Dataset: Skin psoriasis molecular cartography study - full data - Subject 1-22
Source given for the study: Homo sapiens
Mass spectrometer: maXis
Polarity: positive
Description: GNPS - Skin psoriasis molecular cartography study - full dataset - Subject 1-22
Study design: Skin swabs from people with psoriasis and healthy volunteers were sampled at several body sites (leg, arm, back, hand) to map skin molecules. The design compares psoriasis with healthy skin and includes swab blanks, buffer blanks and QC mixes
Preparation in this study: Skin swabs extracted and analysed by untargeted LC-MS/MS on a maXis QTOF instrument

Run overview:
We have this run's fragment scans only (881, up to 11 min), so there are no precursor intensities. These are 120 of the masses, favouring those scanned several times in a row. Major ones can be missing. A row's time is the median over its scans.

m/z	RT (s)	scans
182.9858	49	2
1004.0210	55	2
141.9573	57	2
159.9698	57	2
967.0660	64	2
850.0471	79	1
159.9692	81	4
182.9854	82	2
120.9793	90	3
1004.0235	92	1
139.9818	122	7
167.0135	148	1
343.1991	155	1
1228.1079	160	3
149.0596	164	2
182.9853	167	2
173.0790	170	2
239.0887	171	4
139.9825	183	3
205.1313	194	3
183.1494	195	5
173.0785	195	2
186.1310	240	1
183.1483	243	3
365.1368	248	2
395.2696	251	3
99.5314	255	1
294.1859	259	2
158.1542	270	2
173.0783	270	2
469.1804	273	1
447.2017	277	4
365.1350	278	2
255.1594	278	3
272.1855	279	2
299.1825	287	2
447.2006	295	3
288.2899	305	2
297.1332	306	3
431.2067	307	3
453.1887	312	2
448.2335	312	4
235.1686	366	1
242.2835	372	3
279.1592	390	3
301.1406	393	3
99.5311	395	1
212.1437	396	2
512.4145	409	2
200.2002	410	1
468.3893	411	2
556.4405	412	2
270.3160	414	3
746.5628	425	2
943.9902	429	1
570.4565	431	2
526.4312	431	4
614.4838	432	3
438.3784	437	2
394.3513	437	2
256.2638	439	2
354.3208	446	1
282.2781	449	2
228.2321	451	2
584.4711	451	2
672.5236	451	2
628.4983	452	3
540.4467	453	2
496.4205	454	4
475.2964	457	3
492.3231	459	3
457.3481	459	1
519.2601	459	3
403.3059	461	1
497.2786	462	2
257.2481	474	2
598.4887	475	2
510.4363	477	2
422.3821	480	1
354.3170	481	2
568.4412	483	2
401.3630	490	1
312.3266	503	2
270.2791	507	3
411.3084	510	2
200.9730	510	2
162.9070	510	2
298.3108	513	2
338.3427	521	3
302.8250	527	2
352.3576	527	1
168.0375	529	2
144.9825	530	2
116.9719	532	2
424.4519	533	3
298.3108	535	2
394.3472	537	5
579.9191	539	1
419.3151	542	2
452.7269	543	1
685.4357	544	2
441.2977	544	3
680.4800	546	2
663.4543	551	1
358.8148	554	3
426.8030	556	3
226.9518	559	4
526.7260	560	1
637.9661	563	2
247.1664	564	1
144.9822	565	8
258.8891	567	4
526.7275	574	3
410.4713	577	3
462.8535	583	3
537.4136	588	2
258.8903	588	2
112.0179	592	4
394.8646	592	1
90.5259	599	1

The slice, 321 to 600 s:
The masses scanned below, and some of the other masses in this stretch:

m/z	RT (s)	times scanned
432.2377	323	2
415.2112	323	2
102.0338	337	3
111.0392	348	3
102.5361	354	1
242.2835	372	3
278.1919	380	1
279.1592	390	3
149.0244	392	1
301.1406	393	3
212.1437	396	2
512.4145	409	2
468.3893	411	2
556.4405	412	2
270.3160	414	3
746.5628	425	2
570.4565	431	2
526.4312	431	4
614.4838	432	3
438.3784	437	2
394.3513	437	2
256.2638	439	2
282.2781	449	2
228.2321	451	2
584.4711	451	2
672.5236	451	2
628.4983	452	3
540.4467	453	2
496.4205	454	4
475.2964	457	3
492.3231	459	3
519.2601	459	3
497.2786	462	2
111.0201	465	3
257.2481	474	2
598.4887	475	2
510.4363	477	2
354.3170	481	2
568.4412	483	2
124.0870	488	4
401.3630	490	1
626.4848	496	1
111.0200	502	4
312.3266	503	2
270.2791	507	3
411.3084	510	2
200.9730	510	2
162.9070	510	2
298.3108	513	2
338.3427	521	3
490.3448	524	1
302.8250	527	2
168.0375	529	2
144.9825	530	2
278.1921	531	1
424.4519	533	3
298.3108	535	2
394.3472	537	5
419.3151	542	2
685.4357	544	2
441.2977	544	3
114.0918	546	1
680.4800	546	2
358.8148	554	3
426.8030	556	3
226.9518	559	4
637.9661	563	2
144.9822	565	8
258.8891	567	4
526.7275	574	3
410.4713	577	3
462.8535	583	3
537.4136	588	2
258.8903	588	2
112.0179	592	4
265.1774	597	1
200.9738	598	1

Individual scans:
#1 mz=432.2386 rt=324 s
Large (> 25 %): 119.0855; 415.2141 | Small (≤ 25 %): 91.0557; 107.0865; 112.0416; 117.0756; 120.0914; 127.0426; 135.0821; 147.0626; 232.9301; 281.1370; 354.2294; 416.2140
Tentative composition C24H34NO6+.
Peak assignments:
- 107.0865 C8H11+
- 119.0855 C9H11+
- 281.1370 C15H21O5+
- 415.2141 C24H31O6+

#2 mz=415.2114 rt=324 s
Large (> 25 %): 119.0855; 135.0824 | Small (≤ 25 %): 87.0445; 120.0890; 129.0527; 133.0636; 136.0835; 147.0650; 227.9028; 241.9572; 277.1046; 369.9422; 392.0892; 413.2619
Tentative composition C24H31O6+. Some main peaks are unassigned, so the spectrum may be mixed.

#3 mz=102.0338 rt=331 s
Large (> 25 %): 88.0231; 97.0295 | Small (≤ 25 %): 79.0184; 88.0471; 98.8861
Unassigned.

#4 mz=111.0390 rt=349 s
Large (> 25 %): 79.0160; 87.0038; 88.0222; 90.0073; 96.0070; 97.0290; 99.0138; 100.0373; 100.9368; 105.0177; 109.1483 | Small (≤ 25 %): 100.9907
No annotation.

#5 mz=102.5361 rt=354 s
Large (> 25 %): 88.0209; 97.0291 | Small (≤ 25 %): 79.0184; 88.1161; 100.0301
Unknown.

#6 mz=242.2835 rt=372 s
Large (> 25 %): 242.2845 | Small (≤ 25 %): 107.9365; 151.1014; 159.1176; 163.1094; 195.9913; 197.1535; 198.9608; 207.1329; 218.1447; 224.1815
Tentative composition C16H36N+.

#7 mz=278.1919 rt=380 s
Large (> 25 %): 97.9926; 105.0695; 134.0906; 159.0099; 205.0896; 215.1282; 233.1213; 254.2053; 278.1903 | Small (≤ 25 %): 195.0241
Tentative composition C20H24N+. A better scan would help confirm this.

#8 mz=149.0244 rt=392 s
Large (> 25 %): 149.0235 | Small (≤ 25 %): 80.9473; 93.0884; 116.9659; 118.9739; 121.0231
Tentative composition C8H5O3+. May be an in-source fragment.

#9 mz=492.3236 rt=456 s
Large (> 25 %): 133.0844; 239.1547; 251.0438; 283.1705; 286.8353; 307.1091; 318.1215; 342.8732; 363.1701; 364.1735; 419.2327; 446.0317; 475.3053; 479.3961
Tentative composition C28H47NO4P+. This ion alone may not settle the call. Some main peaks are unassigned, so the spectrum may be mixed.

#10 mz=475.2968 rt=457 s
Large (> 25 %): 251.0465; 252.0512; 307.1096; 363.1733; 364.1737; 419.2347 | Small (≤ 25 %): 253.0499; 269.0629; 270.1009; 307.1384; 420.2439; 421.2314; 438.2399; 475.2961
Likely formula C28H43O4P ([M+H]+, ion C28H44O4P+). Likely class: Organic phosphoric acids and derivatives.
Peak assignments:
- 251.0465 C12H12O4P+
- 307.1096 C16H20O4P+
- 363.1733 C20H28O4P+
- 419.2347 C24H36O4P+
- 420.2439 C24H37O4P+•
- 475.2961 precursor

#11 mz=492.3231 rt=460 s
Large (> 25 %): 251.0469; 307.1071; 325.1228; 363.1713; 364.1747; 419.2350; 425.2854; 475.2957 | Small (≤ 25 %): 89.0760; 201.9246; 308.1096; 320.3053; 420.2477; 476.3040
Comes out with scan 10, and together they fit one molecule, C28H43O4P, as [M+H]+ there and [M+NH4]+ here. The ion is then C28H47NO4P+.
Peak assignments:
- 307.1071 C16H20O4P+
- 363.1713 C20H28O4P+
- 419.2350 C24H36O4P+
- 475.2957 C28H44O4P+
- 476.3040 C28H45O4P+•

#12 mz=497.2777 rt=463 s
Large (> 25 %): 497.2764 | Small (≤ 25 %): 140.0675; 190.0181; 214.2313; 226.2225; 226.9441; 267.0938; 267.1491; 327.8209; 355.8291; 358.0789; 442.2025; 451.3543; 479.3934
The ion is C28H43NaO4P+. This ion alone may not settle the call.

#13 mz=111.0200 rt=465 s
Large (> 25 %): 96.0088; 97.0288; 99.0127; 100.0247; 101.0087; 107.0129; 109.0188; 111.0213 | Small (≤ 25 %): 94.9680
Tentative composition C2H8O3P+. A better scan would help confirm this. Some main peaks are unassigned, so the spectrum may be mixed.

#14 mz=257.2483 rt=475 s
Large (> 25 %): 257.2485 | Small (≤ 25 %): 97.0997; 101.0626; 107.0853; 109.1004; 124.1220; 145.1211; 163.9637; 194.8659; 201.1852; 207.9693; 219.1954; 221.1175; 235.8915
Tentative composition C16H33O2+.

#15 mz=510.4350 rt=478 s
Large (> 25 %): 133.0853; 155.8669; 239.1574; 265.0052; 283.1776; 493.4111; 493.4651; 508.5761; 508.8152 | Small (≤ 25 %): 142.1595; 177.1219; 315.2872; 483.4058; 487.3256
The ion is C27H60NO7+. A better scan would help confirm this. Some main peaks are unassigned, so the spectrum may be mixed.

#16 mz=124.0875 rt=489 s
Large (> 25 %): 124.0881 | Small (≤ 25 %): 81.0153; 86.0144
Tentative composition C6H10N3+. A better scan would help confirm this.

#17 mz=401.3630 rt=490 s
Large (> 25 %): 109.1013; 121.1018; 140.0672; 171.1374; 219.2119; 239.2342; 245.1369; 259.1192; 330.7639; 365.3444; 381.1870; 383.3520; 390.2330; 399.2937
Tentative composition C24H49O4+. Some main peaks are unassigned, so the spectrum may be mixed.

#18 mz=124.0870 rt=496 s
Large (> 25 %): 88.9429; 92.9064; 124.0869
The ion is C6H10N3+. A better scan would help confirm this.

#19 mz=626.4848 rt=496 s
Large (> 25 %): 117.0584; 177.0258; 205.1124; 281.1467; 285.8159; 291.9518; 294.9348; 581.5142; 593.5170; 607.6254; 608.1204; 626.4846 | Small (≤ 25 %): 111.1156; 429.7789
No confident match or formula.

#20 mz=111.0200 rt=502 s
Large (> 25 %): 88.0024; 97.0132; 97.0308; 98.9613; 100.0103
Tentative composition C2H8O3P+. A better scan would help confirm this. Some main peaks are unassigned, so the spectrum may be mixed.

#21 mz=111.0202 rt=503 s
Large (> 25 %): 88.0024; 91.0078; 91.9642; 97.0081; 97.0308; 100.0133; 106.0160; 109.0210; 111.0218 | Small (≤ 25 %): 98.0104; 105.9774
Tentative composition C2H8O3P+. A better scan would help confirm this. Some main peaks are unassigned, so the spectrum may be mixed.

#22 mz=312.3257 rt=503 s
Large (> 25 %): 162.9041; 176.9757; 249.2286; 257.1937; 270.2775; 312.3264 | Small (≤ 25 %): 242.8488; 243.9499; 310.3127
Tentative composition C20H42NO+.

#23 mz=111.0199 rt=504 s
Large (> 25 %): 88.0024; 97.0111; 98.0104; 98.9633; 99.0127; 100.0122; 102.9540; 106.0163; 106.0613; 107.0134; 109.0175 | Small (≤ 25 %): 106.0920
Tentative composition C2H8O3P+. A better scan would help confirm this. Some main peaks are unassigned, so the spectrum may be mixed.

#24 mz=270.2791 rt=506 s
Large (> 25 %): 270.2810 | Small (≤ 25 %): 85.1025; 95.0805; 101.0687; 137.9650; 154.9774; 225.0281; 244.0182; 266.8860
Tentative composition C17H36NO+.

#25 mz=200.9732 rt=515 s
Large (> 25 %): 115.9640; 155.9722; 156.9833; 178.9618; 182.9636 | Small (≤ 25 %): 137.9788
Neutral losses: H2O to 182.9636, CO2 to 156.9833.

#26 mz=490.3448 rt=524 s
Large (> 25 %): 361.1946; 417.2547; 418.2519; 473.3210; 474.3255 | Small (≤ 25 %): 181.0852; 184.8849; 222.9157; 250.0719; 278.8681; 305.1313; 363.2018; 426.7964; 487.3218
Tentative formulas, best first: C28H48N3O2S+, score 0.13.

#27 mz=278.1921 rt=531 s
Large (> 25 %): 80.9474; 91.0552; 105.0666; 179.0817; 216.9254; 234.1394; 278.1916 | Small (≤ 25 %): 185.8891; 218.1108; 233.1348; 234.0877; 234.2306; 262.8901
Tentative composition C20H24N+. A better scan would help confirm this.

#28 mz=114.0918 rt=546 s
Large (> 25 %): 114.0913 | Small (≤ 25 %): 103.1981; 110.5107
Tentative composition C6H12NO+. This ion alone may not settle the call.

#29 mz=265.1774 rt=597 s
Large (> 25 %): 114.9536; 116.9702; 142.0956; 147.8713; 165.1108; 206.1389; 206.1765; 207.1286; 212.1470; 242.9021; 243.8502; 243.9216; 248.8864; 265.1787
Tentative composition C12H21N6O+. This ion alone may not settle the call. Some main peaks are unassigned, so the spectrum may be mixed.

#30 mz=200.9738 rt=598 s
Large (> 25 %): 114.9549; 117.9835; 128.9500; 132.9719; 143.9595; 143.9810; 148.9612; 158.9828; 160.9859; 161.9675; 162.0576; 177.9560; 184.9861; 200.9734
No confident match or formula.

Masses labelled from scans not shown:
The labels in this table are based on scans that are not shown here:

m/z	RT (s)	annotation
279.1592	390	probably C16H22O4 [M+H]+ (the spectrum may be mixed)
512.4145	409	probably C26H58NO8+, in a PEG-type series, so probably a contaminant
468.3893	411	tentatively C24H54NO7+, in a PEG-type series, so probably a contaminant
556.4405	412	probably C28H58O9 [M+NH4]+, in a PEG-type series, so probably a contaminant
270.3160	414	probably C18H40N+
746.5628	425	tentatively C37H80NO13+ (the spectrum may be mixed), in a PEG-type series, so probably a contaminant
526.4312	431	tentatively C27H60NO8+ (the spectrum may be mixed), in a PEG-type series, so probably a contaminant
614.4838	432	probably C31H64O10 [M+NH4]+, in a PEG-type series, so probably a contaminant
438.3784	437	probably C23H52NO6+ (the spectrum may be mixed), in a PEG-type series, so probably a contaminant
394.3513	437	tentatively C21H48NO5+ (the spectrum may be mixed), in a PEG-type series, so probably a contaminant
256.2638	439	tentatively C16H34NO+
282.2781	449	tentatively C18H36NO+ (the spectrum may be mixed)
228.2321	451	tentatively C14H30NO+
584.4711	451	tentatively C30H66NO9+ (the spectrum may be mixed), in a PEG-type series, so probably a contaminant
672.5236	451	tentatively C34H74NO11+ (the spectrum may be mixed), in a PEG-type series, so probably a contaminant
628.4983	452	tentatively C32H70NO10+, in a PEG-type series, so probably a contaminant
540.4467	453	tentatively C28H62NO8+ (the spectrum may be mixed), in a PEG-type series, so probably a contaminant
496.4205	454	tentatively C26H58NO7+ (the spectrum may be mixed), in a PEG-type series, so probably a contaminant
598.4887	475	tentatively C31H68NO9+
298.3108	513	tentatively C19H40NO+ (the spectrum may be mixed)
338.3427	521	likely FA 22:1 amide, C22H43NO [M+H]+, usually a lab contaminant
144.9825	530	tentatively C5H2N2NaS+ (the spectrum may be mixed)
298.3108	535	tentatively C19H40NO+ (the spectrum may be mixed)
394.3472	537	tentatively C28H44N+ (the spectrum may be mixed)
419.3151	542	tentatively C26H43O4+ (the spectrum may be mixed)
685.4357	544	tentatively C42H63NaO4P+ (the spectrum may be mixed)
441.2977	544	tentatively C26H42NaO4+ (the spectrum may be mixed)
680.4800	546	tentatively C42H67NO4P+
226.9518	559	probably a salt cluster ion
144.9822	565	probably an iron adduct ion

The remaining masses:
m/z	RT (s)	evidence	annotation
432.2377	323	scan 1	tentatively C24H34NO6+
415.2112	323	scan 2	tentatively C24H31O6+ (the spectrum may be mixed)
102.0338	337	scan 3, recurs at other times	unknown (perhaps background, or a peak's tail)
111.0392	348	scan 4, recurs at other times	unknown (perhaps background, or a peak's tail)
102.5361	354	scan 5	unknown
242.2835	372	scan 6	tentatively C16H36N+
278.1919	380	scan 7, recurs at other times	tentatively C20H24N+ (perhaps background, or a peak's tail)
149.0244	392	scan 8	tentatively C8H5O3+
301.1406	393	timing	probably [M+Na]+ of the molecule that gives 279.1592 (C16H22O4)
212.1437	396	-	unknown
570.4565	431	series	likely an ethoxylated polymer, in a series 44.026 Da apart in neutral mass
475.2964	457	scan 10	probably C28H43O4P [M+H]+
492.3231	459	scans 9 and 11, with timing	probably [M+NH4]+ of the molecule that gives 475.2964 (C28H43O4P)
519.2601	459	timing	probably [M+2Na-H]+ of the molecule that gives 475.2964 (C28H43O4P)
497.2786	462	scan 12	probably C28H43NaO4P+
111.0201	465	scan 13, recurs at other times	tentatively C2H8O3P+ (the spectrum may be mixed) (perhaps background, or a peak's tail)
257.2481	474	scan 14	tentatively C16H33O2+
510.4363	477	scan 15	probably C27H60NO7+ (the spectrum may be mixed)
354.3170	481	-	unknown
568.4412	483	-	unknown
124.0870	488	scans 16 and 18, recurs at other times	tentatively C6H10N3+ (perhaps background, or a peak's tail)
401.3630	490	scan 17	tentatively C24H49O4+ (the spectrum may be mixed)
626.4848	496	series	likely an ethoxylated polymer, in a series 44.026 Da apart in neutral mass
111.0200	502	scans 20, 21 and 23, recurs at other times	tentatively C2H8O3P+ (the spectrum may be mixed) (perhaps background, or a peak's tail)
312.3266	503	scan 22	tentatively C20H42NO+
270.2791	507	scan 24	tentatively C17H36NO+
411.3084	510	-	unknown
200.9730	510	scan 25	unknown
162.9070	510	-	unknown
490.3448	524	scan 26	unknown
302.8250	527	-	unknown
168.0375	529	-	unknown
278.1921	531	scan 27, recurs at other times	tentatively C20H24N+ (perhaps background, or a peak's tail)
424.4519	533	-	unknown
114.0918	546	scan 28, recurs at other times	tentatively C6H12NO+ (perhaps background, or a peak's tail)
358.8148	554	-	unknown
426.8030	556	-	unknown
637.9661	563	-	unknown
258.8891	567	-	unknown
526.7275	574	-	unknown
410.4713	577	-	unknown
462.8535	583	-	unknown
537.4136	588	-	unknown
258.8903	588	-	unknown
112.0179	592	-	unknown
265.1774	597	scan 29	tentatively C12H21N6O+ (the spectrum may be mixed)
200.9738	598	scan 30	unknown

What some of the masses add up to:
- At 390 s, 2 masses probably come from one molecule, C16H22O4: 279.1592 [M+H]+ and 301.1406 [M+Na]+.
- At 457 s, 3 masses probably come from one molecule, C28H43O4P: 475.2964 [M+H]+, 492.3231 [M+NH4]+ and 519.2601 [M+2Na-H]+.